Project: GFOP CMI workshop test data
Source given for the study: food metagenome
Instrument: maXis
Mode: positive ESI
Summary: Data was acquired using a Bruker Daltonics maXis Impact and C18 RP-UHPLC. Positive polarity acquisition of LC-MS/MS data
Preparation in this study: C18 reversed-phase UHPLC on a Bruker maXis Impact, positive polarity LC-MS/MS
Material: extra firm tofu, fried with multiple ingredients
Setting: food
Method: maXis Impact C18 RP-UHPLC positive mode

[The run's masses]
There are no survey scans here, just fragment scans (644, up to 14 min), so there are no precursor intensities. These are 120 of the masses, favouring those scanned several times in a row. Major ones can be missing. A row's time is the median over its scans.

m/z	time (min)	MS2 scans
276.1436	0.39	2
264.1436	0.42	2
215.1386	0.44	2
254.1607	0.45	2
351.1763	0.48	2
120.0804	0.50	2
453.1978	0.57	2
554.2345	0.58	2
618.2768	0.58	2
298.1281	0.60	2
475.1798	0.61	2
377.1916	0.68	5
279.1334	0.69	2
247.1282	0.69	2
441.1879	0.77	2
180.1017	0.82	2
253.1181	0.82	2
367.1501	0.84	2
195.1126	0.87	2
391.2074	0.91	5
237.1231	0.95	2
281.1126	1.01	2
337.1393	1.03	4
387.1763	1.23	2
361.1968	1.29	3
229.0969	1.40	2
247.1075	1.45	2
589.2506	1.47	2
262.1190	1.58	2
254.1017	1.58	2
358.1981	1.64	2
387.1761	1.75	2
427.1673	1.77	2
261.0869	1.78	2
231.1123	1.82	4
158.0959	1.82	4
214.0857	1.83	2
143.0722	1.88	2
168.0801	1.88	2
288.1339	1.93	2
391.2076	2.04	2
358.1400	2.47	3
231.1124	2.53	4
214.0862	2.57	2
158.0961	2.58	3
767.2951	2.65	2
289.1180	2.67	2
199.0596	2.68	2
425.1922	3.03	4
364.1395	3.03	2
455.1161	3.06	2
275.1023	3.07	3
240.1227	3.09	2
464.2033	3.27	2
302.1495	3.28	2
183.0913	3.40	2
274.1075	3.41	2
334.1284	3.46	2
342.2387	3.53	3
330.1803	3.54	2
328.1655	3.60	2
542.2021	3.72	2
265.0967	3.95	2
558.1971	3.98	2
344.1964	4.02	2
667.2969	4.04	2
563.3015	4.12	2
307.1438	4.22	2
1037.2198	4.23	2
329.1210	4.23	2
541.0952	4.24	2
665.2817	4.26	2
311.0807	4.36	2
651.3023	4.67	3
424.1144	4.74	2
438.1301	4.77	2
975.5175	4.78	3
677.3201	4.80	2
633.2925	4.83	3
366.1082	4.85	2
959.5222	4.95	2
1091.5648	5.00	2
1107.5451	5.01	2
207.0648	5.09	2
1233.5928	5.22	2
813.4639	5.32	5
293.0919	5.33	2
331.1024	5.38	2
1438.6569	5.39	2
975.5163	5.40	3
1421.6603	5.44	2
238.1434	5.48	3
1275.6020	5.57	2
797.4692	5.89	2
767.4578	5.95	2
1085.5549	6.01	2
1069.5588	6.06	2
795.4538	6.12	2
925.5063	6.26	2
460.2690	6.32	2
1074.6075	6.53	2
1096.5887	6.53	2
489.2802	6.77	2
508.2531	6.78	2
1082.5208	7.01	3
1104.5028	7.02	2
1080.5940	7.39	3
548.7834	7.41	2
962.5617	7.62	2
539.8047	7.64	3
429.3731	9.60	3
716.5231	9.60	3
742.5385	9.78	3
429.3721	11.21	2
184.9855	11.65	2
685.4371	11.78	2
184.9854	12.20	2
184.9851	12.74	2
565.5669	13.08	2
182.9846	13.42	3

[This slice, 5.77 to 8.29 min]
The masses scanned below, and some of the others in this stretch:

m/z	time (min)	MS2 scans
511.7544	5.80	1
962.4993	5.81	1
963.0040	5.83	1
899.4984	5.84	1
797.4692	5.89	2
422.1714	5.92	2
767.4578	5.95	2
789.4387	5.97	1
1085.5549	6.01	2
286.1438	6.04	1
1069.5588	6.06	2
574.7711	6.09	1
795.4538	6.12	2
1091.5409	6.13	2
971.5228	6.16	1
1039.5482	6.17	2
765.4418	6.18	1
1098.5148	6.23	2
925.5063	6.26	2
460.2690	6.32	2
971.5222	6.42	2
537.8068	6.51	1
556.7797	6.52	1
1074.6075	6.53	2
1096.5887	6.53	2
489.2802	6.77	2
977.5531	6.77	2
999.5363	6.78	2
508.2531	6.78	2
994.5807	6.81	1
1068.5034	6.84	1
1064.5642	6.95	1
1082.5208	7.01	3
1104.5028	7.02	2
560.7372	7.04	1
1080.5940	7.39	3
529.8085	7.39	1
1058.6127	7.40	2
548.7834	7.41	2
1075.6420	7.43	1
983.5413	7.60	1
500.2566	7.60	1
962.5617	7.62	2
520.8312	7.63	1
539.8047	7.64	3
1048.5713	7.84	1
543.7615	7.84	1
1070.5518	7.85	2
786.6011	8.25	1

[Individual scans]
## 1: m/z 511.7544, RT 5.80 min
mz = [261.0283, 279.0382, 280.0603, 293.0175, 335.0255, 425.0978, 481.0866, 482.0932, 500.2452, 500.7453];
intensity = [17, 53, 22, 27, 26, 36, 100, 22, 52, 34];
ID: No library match. No confident formula.

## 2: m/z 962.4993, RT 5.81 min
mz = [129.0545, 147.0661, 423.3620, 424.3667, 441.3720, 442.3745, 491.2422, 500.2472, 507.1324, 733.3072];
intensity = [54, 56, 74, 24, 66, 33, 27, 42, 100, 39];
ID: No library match. No confident formula. Low-mass fragments fit 147.0661 C7H7N4+, 129.0545 C6H9O3+.

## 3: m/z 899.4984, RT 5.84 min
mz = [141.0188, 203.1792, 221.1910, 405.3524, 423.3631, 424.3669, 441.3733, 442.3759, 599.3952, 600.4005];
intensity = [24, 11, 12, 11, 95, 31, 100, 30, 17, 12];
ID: [M+H]+ of C46H74O17; a weak lead is CC1(C)CC(O)C2(C)CCC3(C)C(=CCC4C5(C)CCC(OC6OC(C(=O)O)C(O)C(O)C6OC6OCC(O)C(O)C6OC6OCC(O)C(O)C6O)C(C)(CO)C5CCC43C)C2C1 or something close to it.

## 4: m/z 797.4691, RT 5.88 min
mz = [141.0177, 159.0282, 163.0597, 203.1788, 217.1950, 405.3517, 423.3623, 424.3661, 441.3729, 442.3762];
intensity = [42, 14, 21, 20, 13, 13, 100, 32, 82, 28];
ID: [M+H]+ of C42H68O14; a weak lead is Soyasaponin III, CC1(C)CC(O)C2(C)CCC3(C)C(=CCC4C5(C)CCC(OC6OC(C(=O)O)C(O)C(O)C6OC6OC(CO)C(O)C(O)C6O)C(C)(CO)C5CCC43C)C2C1 or something close to it. Likely class: Prenol lipids.
Peak assignments:
  141.0177 C6H5O4+
  159.0282 C6H7O5+
  163.0597 C6H11O5+
  203.1788 C15H23+
  217.1950 C16H25+
  405.3517 C30H45+
  423.3623 C30H47O+
  441.3729 C30H49O2+

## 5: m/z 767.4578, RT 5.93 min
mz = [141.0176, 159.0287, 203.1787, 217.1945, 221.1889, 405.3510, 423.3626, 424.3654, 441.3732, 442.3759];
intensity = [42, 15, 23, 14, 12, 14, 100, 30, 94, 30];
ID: Likely Soyasaponin IV, CC1(C)CC(O)C2(C)CCC3(C)C(=CCC4C5(C)CCC(OC6OC(C(=O)O)C(O)C(O)C6OC6OCC(O)C(O)C6O)C(C)(CO)C5CCC43C)C2C1 or a close isomer (C41H66O13, [M+H]+).
Possible structures for C41H66O13 [M+H]+ (probability):
  Soyasaponin IV, CC1(C)CC(O)C2(C)CCC3(C)C(=CCC4C5(C)CCC(OC6OC(C(=O)O)C(O)C(O)C6OC6OCC(O)C(O)C6O)C(C)(CO)C5CCC43C)C2C1 0.31
  CC1(C)CC(O)C2(C)CCC3(C)C(=CCC4C5(C)CCC(OC6OC(C(=O)O)C(O)C(O)C6OC6OC(CO)C(O)C6O)C(C)(CO)C5CCC43C)C2C1 0.05
  not listed 0.64
Peak assignments:
  141.0176 C6H5O4+
  159.0287 C6H7O5+
  203.1787 C15H23+
  217.1945 C16H25+
  221.1889 C15H25O+
  405.3510 C30H45+
  423.3626 C30H47O+
  441.3732 C30H49O2+

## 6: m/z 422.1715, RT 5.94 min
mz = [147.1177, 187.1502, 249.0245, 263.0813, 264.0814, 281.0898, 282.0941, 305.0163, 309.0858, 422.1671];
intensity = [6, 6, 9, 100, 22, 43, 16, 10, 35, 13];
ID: Likely formula C23H23N3O5 ([M+H]+, ion C23H24N3O5+).
Possible structures for C23H23N3O5 [M+H]+ (probability):
  CC(C)CC(NC(=O)c1cc2c([nH]c3ccccc32)c(-c2ccc(CO)o2)n1)C(=O)O (in silico) 0.11
  CCC(C)C(NC(=O)c1cc2c([nH]c3ccccc32)c(-c2ccc(CO)o2)n1)C(=O)O (in silico) 0.08
  not listed 0.81
Peak assignments:
  263.0813 C16H11N2O2+
  309.0858 C17H13N2O4+
  422.1671 precursor

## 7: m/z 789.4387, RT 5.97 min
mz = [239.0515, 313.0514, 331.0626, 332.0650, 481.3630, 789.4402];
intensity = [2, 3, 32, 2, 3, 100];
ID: Appears at about the same time as scan 5, and together they fit one molecule, C41H66O13, as [M+H]+ there and [M+Na]+ here. Likely Soyasaponin IV, CC1(C)CC(O)C2(C)CCC3(C)C(=CCC4C5(C)CCC(OC6OC(C(=O)O)C(O)C(O)C6OC6OCC(O)C(O)C6O)C(C)(CO)C5CCC43C)C2C1 or a close isomer (C41H66O13, [M+Na]+).
Possible structures for C41H66O13 [M+Na]+ (probability):
  Soyasaponin IV, CC1(C)CC(O)C2(C)CCC3(C)C(=CCC4C5(C)CCC(OC6OC(C(=O)O)C(O)C(O)C6OC6OCC(O)C(O)C6O)C(C)(CO)C5CCC43C)C2C1 0.23
  not listed 0.77
Peak assignments:
  239.0515 C9H12NaO6+
  313.0514 C11H14NaO9+
  331.0626 C11H16NaO10+
  481.3630 C30H50NaO3+
  789.4402 precursor

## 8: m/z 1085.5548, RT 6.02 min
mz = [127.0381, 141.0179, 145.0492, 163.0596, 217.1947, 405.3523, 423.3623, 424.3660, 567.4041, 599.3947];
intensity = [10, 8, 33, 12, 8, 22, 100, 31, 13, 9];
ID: Likely CC1=C(O)C(=O)CC(OC2CC(C)(C)CC3C4=CCC5C6(C)CCC(OC7OC(C(=O)O)C(O)C(O)C7OC7OC(CO)C(O)C(O)C7OC7OC(CO)C(O)C(O)C7O)C(C)(CO)C6CCC5(C)C4(C)CCC23C)O1 or a close isomer (C54H84O22, [M+H]+). Likely class: Prenol lipids.
Peak assignments:
  127.0381 C6H7O3+
  141.0179 C6H5O4+
  145.0492 C6H9O4+
  163.0596 C6H11O5+
  217.1947 C16H25+
  423.3623 C30H47O+
  599.3947 C36H55O7+

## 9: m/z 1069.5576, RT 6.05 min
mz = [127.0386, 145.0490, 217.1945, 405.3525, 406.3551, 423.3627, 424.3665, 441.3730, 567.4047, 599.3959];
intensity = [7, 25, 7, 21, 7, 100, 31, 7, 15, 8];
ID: Likely Soyasaponin bg, CC1=C(O)C(=O)CC(OC2CC(C)(C)CC3C4=CCC5C6(C)CCC(OC7OC(C(=O)O)C(O)C(O)C7OC7OC(CO)C(O)C(O)C7OC7OC(C)C(O)C(O)C7O)C(C)(CO)C6CCC5(C)C4(C)CCC23C)O1 or a close isomer (C54H84O21, [M+H]+).
Peak assignments:
  127.0386 C6H7O3+
  145.0490 C6H9O4+
  217.1945 C16H25+
  423.3627 C30H47O+
  441.3730 C30H49O2+

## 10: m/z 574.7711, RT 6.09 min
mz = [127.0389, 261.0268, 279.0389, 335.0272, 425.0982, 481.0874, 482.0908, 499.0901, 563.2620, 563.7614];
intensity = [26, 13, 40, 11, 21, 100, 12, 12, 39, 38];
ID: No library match. No confident formula. Low-mass fragments fit 127.0389 C6H7O3+.

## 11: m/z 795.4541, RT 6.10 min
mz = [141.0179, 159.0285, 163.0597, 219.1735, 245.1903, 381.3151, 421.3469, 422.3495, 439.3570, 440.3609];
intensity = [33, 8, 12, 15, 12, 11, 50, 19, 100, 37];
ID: Likely CC1(C)CC(=O)C2(C)CCC3(C)C(=CCC4C5(C)CCC(OC6OC(C(=O)O)C(O)C(O)C6OC6OC(CO)C(O)C(O)C6O)C(C)(CO)C5CCC43C)C2C1 or a close isomer (C42H66O14, [M+H]+).
Peak assignments:
  141.0179 C6H5O4+
  159.0285 C6H7O5+
  163.0597 C6H11O5+
  219.1735 C15H23O+
  245.1903 C17H25O+
  381.3151 C27H41O+
  421.3469 C30H45O+
  439.3570 C30H47O2+

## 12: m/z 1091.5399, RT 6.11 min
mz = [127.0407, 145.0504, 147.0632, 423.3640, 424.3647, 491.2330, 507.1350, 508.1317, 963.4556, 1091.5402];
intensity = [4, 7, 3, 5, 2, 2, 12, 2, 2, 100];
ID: Elutes with scan 9, and together they fit one molecule, C54H84O21, as [M+H]+ there and [M+Na]+ here. Likely Soyasaponin bg, CC1=C(O)C(=O)CC(OC2CC(C)(C)CC3C4=CCC5C6(C)CCC(OC7OC(C(=O)O)C(O)C(O)C7OC7OC(CO)C(O)C(O)C7OC7OC(C)C(O)C(O)C7O)C(C)(CO)C6CCC5(C)C4(C)CCC23C)O1 or a close isomer (C54H84O21, [M+Na]+).

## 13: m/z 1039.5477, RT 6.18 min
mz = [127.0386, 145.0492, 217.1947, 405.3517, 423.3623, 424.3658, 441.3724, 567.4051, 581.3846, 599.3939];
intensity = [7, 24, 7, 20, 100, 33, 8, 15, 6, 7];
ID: Likely 3-Rha(1-2)Ara(1-2)GluA-22-DDMP Soyasaponenol B (NMR), CC1=C(O)C(=O)CC(OC2CC(C)(C)CC3C4=CCC5C6(C)CCC(OC7OC(C(=O)O)C(O)C(O)C7OC7OCC(O)C(O)C7OC7OC(C)C(O)C(O)C7O)C(C)(CO)C6CCC5(C)C4(C)CCC23C)O1 or a close isomer (C53H82O20, [M+H]+). Likely class: Organooxygen compounds.
Peak assignments:
  127.0386 C6H7O3+
  145.0492 C6H9O4+
  217.1947 C16H25+
  405.3517 C30H45+
  423.3623 C30H47O+
  441.3724 C30H49O2+
  581.3846 C36H53O6+
  599.3939 C36H55O7+

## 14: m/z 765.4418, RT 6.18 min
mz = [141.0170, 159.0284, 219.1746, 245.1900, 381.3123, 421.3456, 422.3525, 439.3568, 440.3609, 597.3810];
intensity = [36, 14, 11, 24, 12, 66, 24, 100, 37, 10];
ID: Likely formula C41H64O13 ([M+H]+, ion C41H65O13+).
Peak assignments:
  141.0170 C6H5O4+
  159.0284 C6H7O5+
  219.1746 C15H23O+
  245.1900 C17H25O+
  421.3456 C30H45O+
  422.3525 C30H46O+•
  439.3568 C30H47O2+
  597.3810 C29H57O12+

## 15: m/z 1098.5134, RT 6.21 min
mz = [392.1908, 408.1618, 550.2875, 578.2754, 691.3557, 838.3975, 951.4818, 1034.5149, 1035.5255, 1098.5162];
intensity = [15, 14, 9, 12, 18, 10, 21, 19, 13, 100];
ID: [M+H]+ of C56H75N9O10S2; a weak lead is CCC(C)C1NC(=O)C(Cc2c[nH]c3ccccc23)NC(=O)C(Cc2ccccc2)NC(=O)C(Cc2ccccc2)NC(=O)C2CCCN2C(=O)C(CC[S+](C)[O-])NC(=O)C(CC(C)C)NC(=O)C(CC[S+](C)[O-])NC1=O or something close to it. Likely class: Carboxylic acids and derivatives.
Possible structures for C56H75N9O10S2 [M+H]+ (probability):
  CCC(C)C1NC(=O)C(Cc2c[nH]c3ccccc23)NC(=O)C(Cc2ccccc2)NC(=O)C(Cc2ccccc2)NC(=O)C2CCCN2C(=O)C(CC[S+](C)[O-])NC(=O)C(CC(C)C)NC(=O)C(CC[S+](C)[O-])NC1=O 0.41
  Cyclolinopeptide G, CCC(C)C1NC(=O)C(Cc2c[nH]c3ccccc23)NC(=O)C(Cc2ccccc2)NC(=O)C(Cc2ccccc2)NC(=O)C2CCCN2C(=O)C(CC[S+](C)[O-])NC(=O)C(C(C)CC)NC(=O)C(CC[S+](C)[O-])NC1=O 0.21
  not listed 0.38
Peak assignments:
  1035.5255 C55H73N9O9S+•
  1098.5162 precursor

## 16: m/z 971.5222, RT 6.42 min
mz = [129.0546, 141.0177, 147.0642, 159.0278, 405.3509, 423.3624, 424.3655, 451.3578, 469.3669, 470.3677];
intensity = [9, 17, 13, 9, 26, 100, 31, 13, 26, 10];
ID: Likely formula C49H78O19 ([M+H]+, ion C49H79O19+).
Peak assignments:
  129.0546 C6H9O3+
  141.0177 C6H5O4+
  147.0642 C6H11O4+
  159.0278 C6H7O5+
  405.3509 C30H45+
  423.3624 C30H47O+
  451.3578 C31H47O2+
  469.3669 C31H49O3+

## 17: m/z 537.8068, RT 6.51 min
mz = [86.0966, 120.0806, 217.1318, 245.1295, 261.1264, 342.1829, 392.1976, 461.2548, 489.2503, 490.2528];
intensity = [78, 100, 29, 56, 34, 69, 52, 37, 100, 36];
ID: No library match. No confident formula. Low-mass fragments fit 120.0806 C8H10N+, 86.0966 C5H12N+.

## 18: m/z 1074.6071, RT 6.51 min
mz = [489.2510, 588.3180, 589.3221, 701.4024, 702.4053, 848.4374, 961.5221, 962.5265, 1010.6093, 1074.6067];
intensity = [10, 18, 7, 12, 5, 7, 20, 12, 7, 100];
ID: Likely formula C56H83N9O10S ([M+H]+, ion C56H84N9O10S+). Likely class: Carboxylic acids and derivatives.
Possible structures for C56H83N9O10S [M+H]+ (probability):
  CCC(C)C1N=C(O)C(CC(C)C)N=C(O)C(CC[S+](C)[O-])N=C(O)C(C(C)CC)N=C(O)C(C(C)C)N=C(O)C(Cc2ccccc2)N=C(O)C(Cc2ccccc2)N=C(O)C2CCCN2C(=O)C2CCCN2C1=O 0.49
  Cyclolinopeptide C, CCC(C)C1NC(=O)C(CC[S+](C)[O-])NC(=O)C(C(C)CC)NC(=O)C(C(C)C)NC(=O)C(Cc2ccccc2)NC(=O)C(Cc2ccccc2)NC(=O)C2CCCN2C(=O)C2CCCN2C(=O)C(C(C)CC)NC1=O 0.18
  not listed 0.33

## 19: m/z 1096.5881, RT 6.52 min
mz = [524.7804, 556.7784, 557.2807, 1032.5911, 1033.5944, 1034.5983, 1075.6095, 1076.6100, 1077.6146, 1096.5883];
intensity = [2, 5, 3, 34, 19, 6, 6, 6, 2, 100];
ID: Elutes with scan 18, and the two masses fit one molecule, C56H83N9O10S, as [M+H]+ there and [M+Na]+ here. That would make the ion C56H83N9NaO10S+.

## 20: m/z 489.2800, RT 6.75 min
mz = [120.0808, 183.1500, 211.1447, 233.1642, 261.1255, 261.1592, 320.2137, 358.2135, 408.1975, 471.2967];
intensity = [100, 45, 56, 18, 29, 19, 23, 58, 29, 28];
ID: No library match. No confident formula. Low-mass fragments fit 120.0808 C8H10N+.

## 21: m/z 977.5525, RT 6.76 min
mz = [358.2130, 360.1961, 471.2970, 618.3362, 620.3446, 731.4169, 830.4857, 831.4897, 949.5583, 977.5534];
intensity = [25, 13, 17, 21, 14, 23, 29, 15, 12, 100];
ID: [M+H]+ of C51H76N8O9S; a weak lead is Cyclolinopeptide E, CCC(C)C1NC(=O)C(Cc2ccccc2)NC(=O)C(C(C)CC)NC(=O)C2CCCN2C(=O)C(Cc2ccccc2)NC(=O)C(C(C)C)NC(=O)C(C(C)CC)NC(=O)C(CC[S+](C)[O-])NC1=O or something close to it. Likely class: Carboxylic acids and derivatives.
Peak assignments:
  949.5583 C50H77N8O8S+ (CO lost)
  977.5534 precursor

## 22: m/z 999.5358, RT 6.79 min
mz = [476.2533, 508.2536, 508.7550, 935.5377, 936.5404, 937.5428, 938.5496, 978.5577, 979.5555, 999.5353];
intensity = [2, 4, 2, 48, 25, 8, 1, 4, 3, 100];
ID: Comes out with scan 21, and together they fit one molecule, C51H76N8O9S, as [M+H]+ there and [M+Na]+ here. So this ion is probably C51H76N8NaO9S+.

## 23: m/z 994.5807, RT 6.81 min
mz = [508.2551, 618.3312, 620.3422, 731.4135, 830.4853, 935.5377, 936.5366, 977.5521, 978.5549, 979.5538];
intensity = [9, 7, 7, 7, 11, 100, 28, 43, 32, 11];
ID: Comes out with scan 21, and together they fit one molecule, C51H76N8O9S, as [M+H]+ there and [M+NH4]+ here. So this ion is probably C51H80N9O9S+.
Peak assignments:
  935.5377 C49H75N8O8S+ (C2H5NO lost)
  936.5366 C48H74N9O8S+ (C3H6O lost)
  977.5521 C51H77N8O9S+ (NH3 lost)
  978.5549 C51H78N8O9S+•

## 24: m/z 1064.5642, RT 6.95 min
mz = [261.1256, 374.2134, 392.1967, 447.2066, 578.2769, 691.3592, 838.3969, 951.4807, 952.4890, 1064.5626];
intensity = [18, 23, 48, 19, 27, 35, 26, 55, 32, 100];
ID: [M+H]+ of C57H77N9O9S; a weak lead is Cyclolinopeptide D, CCC(C)C1NC(=O)C(Cc2c[nH]c3ccccc23)NC(=O)C(Cc2ccccc2)NC(=O)C(Cc2ccccc2)NC(=O)C2CCCN2C(=O)C(C(C)CC)NC(=O)C(C(C)CC)NC(=O)C(CC[S+](C)[O-])NC1=O or something close to it. Likely class: Carboxylic acids and derivatives.
Possible structures for C57H77N9O9S [M+H]+ (probability):
  Cyclolinopeptide D, CCC(C)C1NC(=O)C(Cc2c[nH]c3ccccc23)NC(=O)C(Cc2ccccc2)NC(=O)C(Cc2ccccc2)NC(=O)C2CCCN2C(=O)C(C(C)CC)NC(=O)C(C(C)CC)NC(=O)C(CC[S+](C)[O-])NC1=O 0.19
  CCC(C)C1NC(=O)C(Cc2c[nH]c3ccccc23)NC(=O)C(Cc2ccccc2)NC(=O)C(Cc2ccccc2)NC(=O)C2CCCN2C(=O)C(CC(C)C)NC(=O)C(CC(C)C)NC(=O)C(CC[S+](C)[O-])NC1=O 0.15
  not listed 0.66

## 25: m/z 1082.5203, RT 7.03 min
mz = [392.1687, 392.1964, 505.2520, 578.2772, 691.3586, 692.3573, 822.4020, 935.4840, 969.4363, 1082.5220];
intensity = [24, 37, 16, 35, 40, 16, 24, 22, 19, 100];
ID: Likely formula C56H75N9O9S2 ([M+H]+, ion C56H76N9O9S2+). Likely class: Carboxylic acids and derivatives.
Possible structures for C56H75N9O9S2 [M+H]+ (probability):
  CCC(C)C1NC(=O)C(Cc2c[nH]c3ccccc23)NC(=O)C(Cc2ccccc2)NC(=O)C(Cc2ccccc2)NC(=O)C2CCCN2C(=O)C(CC[S+](C)[O-])NC(=O)C(C(C)CC)NC(=O)C(CCSC)NC1=O (in silico) 0.15
  Cyclolinopeptide H, CCC(C)C1NC(=O)C(Cc2c[nH]c3ccccc23)NC(=O)C(Cc2ccccc2)NC(=O)C(Cc2ccccc2)NC(=O)C2CCCN2C(=O)C(CCSC)NC(=O)C(C(C)CC)NC(=O)C(CC[S+](C)[O-])NC1=O 0.06
  not listed 0.79

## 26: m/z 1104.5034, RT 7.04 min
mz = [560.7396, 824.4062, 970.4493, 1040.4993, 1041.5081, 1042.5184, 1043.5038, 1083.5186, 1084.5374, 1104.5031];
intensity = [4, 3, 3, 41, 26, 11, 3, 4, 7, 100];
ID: Comes out with scan 25, and together they fit one molecule, C56H75N9O9S2, as [M+H]+ there and [M+Na]+ here. So this ion is probably C56H75N9NaO9S2+.
Peak assignments:
  1042.5184 C55H73N9NaO8S+ (CH2OS lost)
  1104.5031 precursor

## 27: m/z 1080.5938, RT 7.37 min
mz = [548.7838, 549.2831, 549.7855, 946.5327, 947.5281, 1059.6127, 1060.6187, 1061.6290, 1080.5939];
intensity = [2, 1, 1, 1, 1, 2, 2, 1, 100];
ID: Ion formula probably C56H83N9NaO9S+. This ion alone may not settle the call.

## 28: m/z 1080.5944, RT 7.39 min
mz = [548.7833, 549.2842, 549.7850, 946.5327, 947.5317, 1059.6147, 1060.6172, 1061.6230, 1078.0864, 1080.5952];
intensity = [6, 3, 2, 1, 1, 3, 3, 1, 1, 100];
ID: Ion formula probably C56H83N9NaO9S+. This ion alone may not settle the call.

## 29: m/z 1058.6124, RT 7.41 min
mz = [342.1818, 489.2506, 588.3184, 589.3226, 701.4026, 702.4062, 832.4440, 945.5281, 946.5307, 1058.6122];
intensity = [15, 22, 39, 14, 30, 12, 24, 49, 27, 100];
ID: Likely formula C56H83N9O9S ([M+H]+, ion C56H84N9O9S+). Likely class: Carboxylic acids and derivatives.
Possible structures for C56H83N9O9S [M+H]+ (probability):
  Cyclolinopeptide B, CCC(C)C1NC(=O)C(C(C)C)NC(=O)C(Cc2ccccc2)NC(=O)C(Cc2ccccc2)NC(=O)C2CCCN2C(=O)C2CCCN2C(=O)C(C(C)CC)NC(=O)C(CC(C)C)NC(=O)C(CCSC)NC1=O 0.47
  CCC(C)C1NC(=O)C(CCSC)NC(=O)C(C(C)CC)NC(=O)C(C(C)C)NC(=O)C(Cc2ccccc2)NC(=O)C(Cc2ccccc2)NC(=O)C2CCCN2C(=O)C2CCCN2C(=O)C(C(C)CC)NC1=O 0.13
  not listed 0.40
Peak assignments:
  946.5307 C52H76N5O9S+
  1058.6122 precursor

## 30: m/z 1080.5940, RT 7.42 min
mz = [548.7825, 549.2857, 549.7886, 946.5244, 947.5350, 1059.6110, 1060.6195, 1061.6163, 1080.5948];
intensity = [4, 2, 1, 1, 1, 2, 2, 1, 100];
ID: Comes out with scan 29, and together they fit one molecule, C56H83N9O9S, as [M+H]+ there and [M+Na]+ here. So this ion is probably C56H83N9NaO9S+.

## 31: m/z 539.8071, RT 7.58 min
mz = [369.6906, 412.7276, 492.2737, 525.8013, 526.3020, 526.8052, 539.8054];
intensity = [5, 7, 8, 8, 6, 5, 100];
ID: Likely inorganic or metal-containing ion.

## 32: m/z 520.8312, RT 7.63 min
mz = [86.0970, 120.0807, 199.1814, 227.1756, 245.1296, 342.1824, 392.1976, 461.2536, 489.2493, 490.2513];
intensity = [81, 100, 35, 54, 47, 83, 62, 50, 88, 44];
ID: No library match. No confident formula. Low-mass fragments fit 120.0807 C8H10N+.

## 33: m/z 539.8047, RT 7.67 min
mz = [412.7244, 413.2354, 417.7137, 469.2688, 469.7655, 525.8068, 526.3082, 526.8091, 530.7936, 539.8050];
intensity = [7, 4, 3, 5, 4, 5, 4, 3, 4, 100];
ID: Likely inorganic or metal-containing ion.

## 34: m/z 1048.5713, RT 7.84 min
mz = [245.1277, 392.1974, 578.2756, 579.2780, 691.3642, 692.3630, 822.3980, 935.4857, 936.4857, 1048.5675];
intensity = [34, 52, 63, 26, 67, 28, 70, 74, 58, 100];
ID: [M+H]+ of C57H77N9O8S; a weak lead is CCC(C)C1NC(=O)C(Cc2c[nH]c3ccccc23)NC(=O)C(Cc2ccccc2)NC(=O)C(Cc2ccccc2)NC(=O)C2CCCN2C(=O)C(CC(C)C)NC(=O)C(CC(C)C)NC(=O)C(CCSC)NC1=O or something close to it. Likely class: Carboxylic acids and derivatives.
Possible structures for C57H77N9O8S [M+H]+ (probability):
  CCC(C)C1NC(=O)C(Cc2c[nH]c3ccccc23)NC(=O)C(Cc2ccccc2)NC(=O)C(Cc2ccccc2)NC(=O)C2CCCN2C(=O)C(CC(C)C)NC(=O)C(CC(C)C)NC(=O)C(CCSC)NC1=O 0.18
  CCC(C)C1NC(=O)C(Cc2c[nH]c3ccccc23)NC(=O)C(Cc2ccccc2)NC(=O)C(Cc2ccccc2)NC(=O)C2CCCN2C(=O)C(C(C)CC)NC(=O)C(C(C)CC)NC(=O)C(CCSC)NC1=O (in silico) 0.08
  not listed 0.74
Peak assignments:
  936.4857 C55H66N7O5S+
  1048.5675 precursor

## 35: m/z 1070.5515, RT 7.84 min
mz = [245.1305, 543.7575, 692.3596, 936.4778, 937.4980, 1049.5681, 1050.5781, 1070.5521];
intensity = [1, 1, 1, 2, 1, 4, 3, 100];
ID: Appears at about the same time as scan 34, and together they fit one molecule, C57H77N9O8S, as [M+H]+ there and [M+Na]+ here. The ion is then C57H77N9NaO8S+.

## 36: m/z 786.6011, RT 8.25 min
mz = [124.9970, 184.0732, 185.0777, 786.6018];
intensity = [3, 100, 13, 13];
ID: Ion formula C44H85NO8P+; adduct and structure open. Likely class: Glycerophospholipids.
Peak assignments:
  184.0732 C5H15NO4P+
  786.6018 precursor

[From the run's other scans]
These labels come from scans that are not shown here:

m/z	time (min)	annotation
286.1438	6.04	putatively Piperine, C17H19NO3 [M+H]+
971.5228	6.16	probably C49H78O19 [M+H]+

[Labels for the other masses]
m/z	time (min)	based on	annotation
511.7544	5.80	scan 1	unknown
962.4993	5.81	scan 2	unknown
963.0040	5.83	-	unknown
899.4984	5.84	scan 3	tentatively CC1(C)CC(O)C2(C)CCC3(C)C(=CCC4C5(C)CCC(OC6OC(C(=O)O)C(O)C(O)C6OC6OCC(O)C(O)C6OC6OCC(O)C(O)C6O)C(C)(CO)C5CCC43C)C2C1 or an isomer, C46H74O17 [M+H]+
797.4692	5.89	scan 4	tentatively Soyasaponin III or an isomer, C42H68O14 [M+H]+
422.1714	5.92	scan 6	probably C23H23N3O5 [M+H]+
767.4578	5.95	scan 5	likely Soyasaponin IV or an isomer, C41H66O13 [M+H]+
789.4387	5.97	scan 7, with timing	probably [M+Na]+ of the molecule that gives 767.4578 (likely Soyasaponin IV or an isomer)
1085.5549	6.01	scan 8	likely CC1=C(O)C(=O)CC(OC2CC(C)(C)CC3C4=CCC5C6(C)CCC(OC7OC(C(=O)O)C(O)C(O)C7OC7OC(CO)C(O)C(O)C7OC7OC(CO)C(O)C(O)C7O)C(C)(CO)C6CCC5(C)C4(C)CCC23C)O1 or an isomer, C54H84O22 [M+H]+
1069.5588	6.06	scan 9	likely Soyasaponin bg or an isomer, C54H84O21 [M+H]+
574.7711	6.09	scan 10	unknown
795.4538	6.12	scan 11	likely CC1(C)CC(=O)C2(C)CCC3(C)C(=CCC4C5(C)CCC(OC6OC(C(=O)O)C(O)C(O)C6OC6OC(CO)C(O)C(O)C6O)C(C)(CO)C5CCC43C)C2C1 or an isomer, C42H66O14 [M+H]+
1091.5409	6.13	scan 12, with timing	probably [M+Na]+ of the molecule that gives 1069.5588 (likely Soyasaponin bg or an isomer)
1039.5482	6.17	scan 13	likely 3-Rha(1-2)Ara(1-2)GluA-22-DDMP Soyasaponenol B (NMR) or an isomer, C53H82O20 [M+H]+
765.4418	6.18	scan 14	probably C41H64O13 [M+H]+
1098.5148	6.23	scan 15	tentatively CCC(C)C1NC(=O)C(Cc2c[nH]c3ccccc23)NC(=O)C(Cc2ccccc2)NC(=O)C(Cc2ccccc2)NC(=O)C2CCCN2C(=O)C(CC[S+](C)[O-])NC(=O)C(CC(C)C)NC(=O)C(CC[S+](C)[O-])NC1=O or an isomer, C56H75N9O10S2 [M+H]+
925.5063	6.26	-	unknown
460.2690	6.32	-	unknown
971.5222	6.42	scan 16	probably C49H78O19 [M+H]+
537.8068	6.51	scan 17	unknown
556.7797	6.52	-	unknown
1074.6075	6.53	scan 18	probably C56H83N9O10S [M+H]+
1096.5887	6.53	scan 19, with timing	probably [M+Na]+ of the molecule that gives 1074.6075 (C56H83N9O10S)
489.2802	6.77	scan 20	unknown
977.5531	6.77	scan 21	tentatively Cyclolinopeptide E or an isomer, C51H76N8O9S [M+H]+
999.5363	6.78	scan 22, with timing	probably [M+Na]+ of the molecule that gives 977.5531 (tentatively Cyclolinopeptide E or an isomer)
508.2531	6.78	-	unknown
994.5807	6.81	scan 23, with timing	probably [M+NH4]+ of the molecule that gives 977.5531 (tentatively Cyclolinopeptide E or an isomer)
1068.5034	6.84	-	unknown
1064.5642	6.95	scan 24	tentatively Cyclolinopeptide D or an isomer, C57H77N9O9S [M+H]+
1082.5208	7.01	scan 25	probably C56H75N9O9S2 [M+H]+
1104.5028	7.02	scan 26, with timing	probably [M+Na]+ of the molecule that gives 1082.5208 (C56H75N9O9S2)
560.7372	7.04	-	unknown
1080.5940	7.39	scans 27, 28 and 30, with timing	probably [M+Na]+ of the molecule that gives 1058.6127 (C56H83N9O9S)
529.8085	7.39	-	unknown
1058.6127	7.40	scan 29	probably C56H83N9O9S [M+H]+
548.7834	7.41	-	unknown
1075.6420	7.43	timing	probably [M+NH4]+ of the molecule that gives 1058.6127 (C56H83N9O9S)
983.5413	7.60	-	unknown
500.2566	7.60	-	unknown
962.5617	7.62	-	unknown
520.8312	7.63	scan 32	unknown
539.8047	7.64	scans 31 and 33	probably an inorganic or metal-containing ion
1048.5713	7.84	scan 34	tentatively CCC(C)C1NC(=O)C(Cc2c[nH]c3ccccc23)NC(=O)C(Cc2ccccc2)NC(=O)C(Cc2ccccc2)NC(=O)C2CCCN2C(=O)C(CC(C)C)NC(=O)C(CC(C)C)NC(=O)C(CCSC)NC1=O or an isomer, C57H77N9O8S [M+H]+
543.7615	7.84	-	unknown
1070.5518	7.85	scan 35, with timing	probably [M+Na]+ of the molecule that gives 1048.5713 (C57H77N9O8S)
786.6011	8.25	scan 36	C44H85NO8P+

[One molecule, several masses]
- At 5.95 min, 2 masses probably come from one molecule, likely Soyasaponin IV or an isomer (C41H66O13): 767.4578 [M+H]+ and 789.4387 [M+Na]+.
- At 6.06 min, 2 masses probably come from one molecule, likely Soyasaponin bg or an isomer (C54H84O21): 1069.5588 [M+H]+ and 1091.5409 [M+Na]+.
- At 6.53 min, 2 masses probably come from one molecule, C56H83N9O10S: 1074.6075 [M+H]+ and 1096.5887 [M+Na]+.
- At 6.77 min, 3 masses probably come from one molecule, tentatively Cyclolinopeptide E or an isomer (C51H76N8O9S): 977.5531 [M+H]+, 999.5363 [M+Na]+ and 994.5807 [M+NH4]+.
- At 7.01 min, 2 masses probably come from one molecule, C56H75N9O9S2: 1082.5208 [M+H]+ and 1104.5028 [M+Na]+.
- At 7.40 min, 3 masses probably come from one molecule, C56H83N9O9S: 1058.6127 [M+H]+, 1080.5940 [M+Na]+ and 1075.6420 [M+NH4]+.
- At 7.84 min, 2 masses probably come from one molecule, tentatively CCC(C)C1NC(=O)C(Cc2c[nH]c3ccccc23)NC(=O)C(Cc2ccccc2)NC(=O)C(Cc2ccccc2)NC(=O)C2CCCN2C(=O)C(CC(C)C)NC(=O)C(CC(C)C)NC(=O)C(CCSC)NC1=O or an isomer (C57H77N9O8S): 1048.5713 [M+H]+ and 1070.5518 [M+Na]+.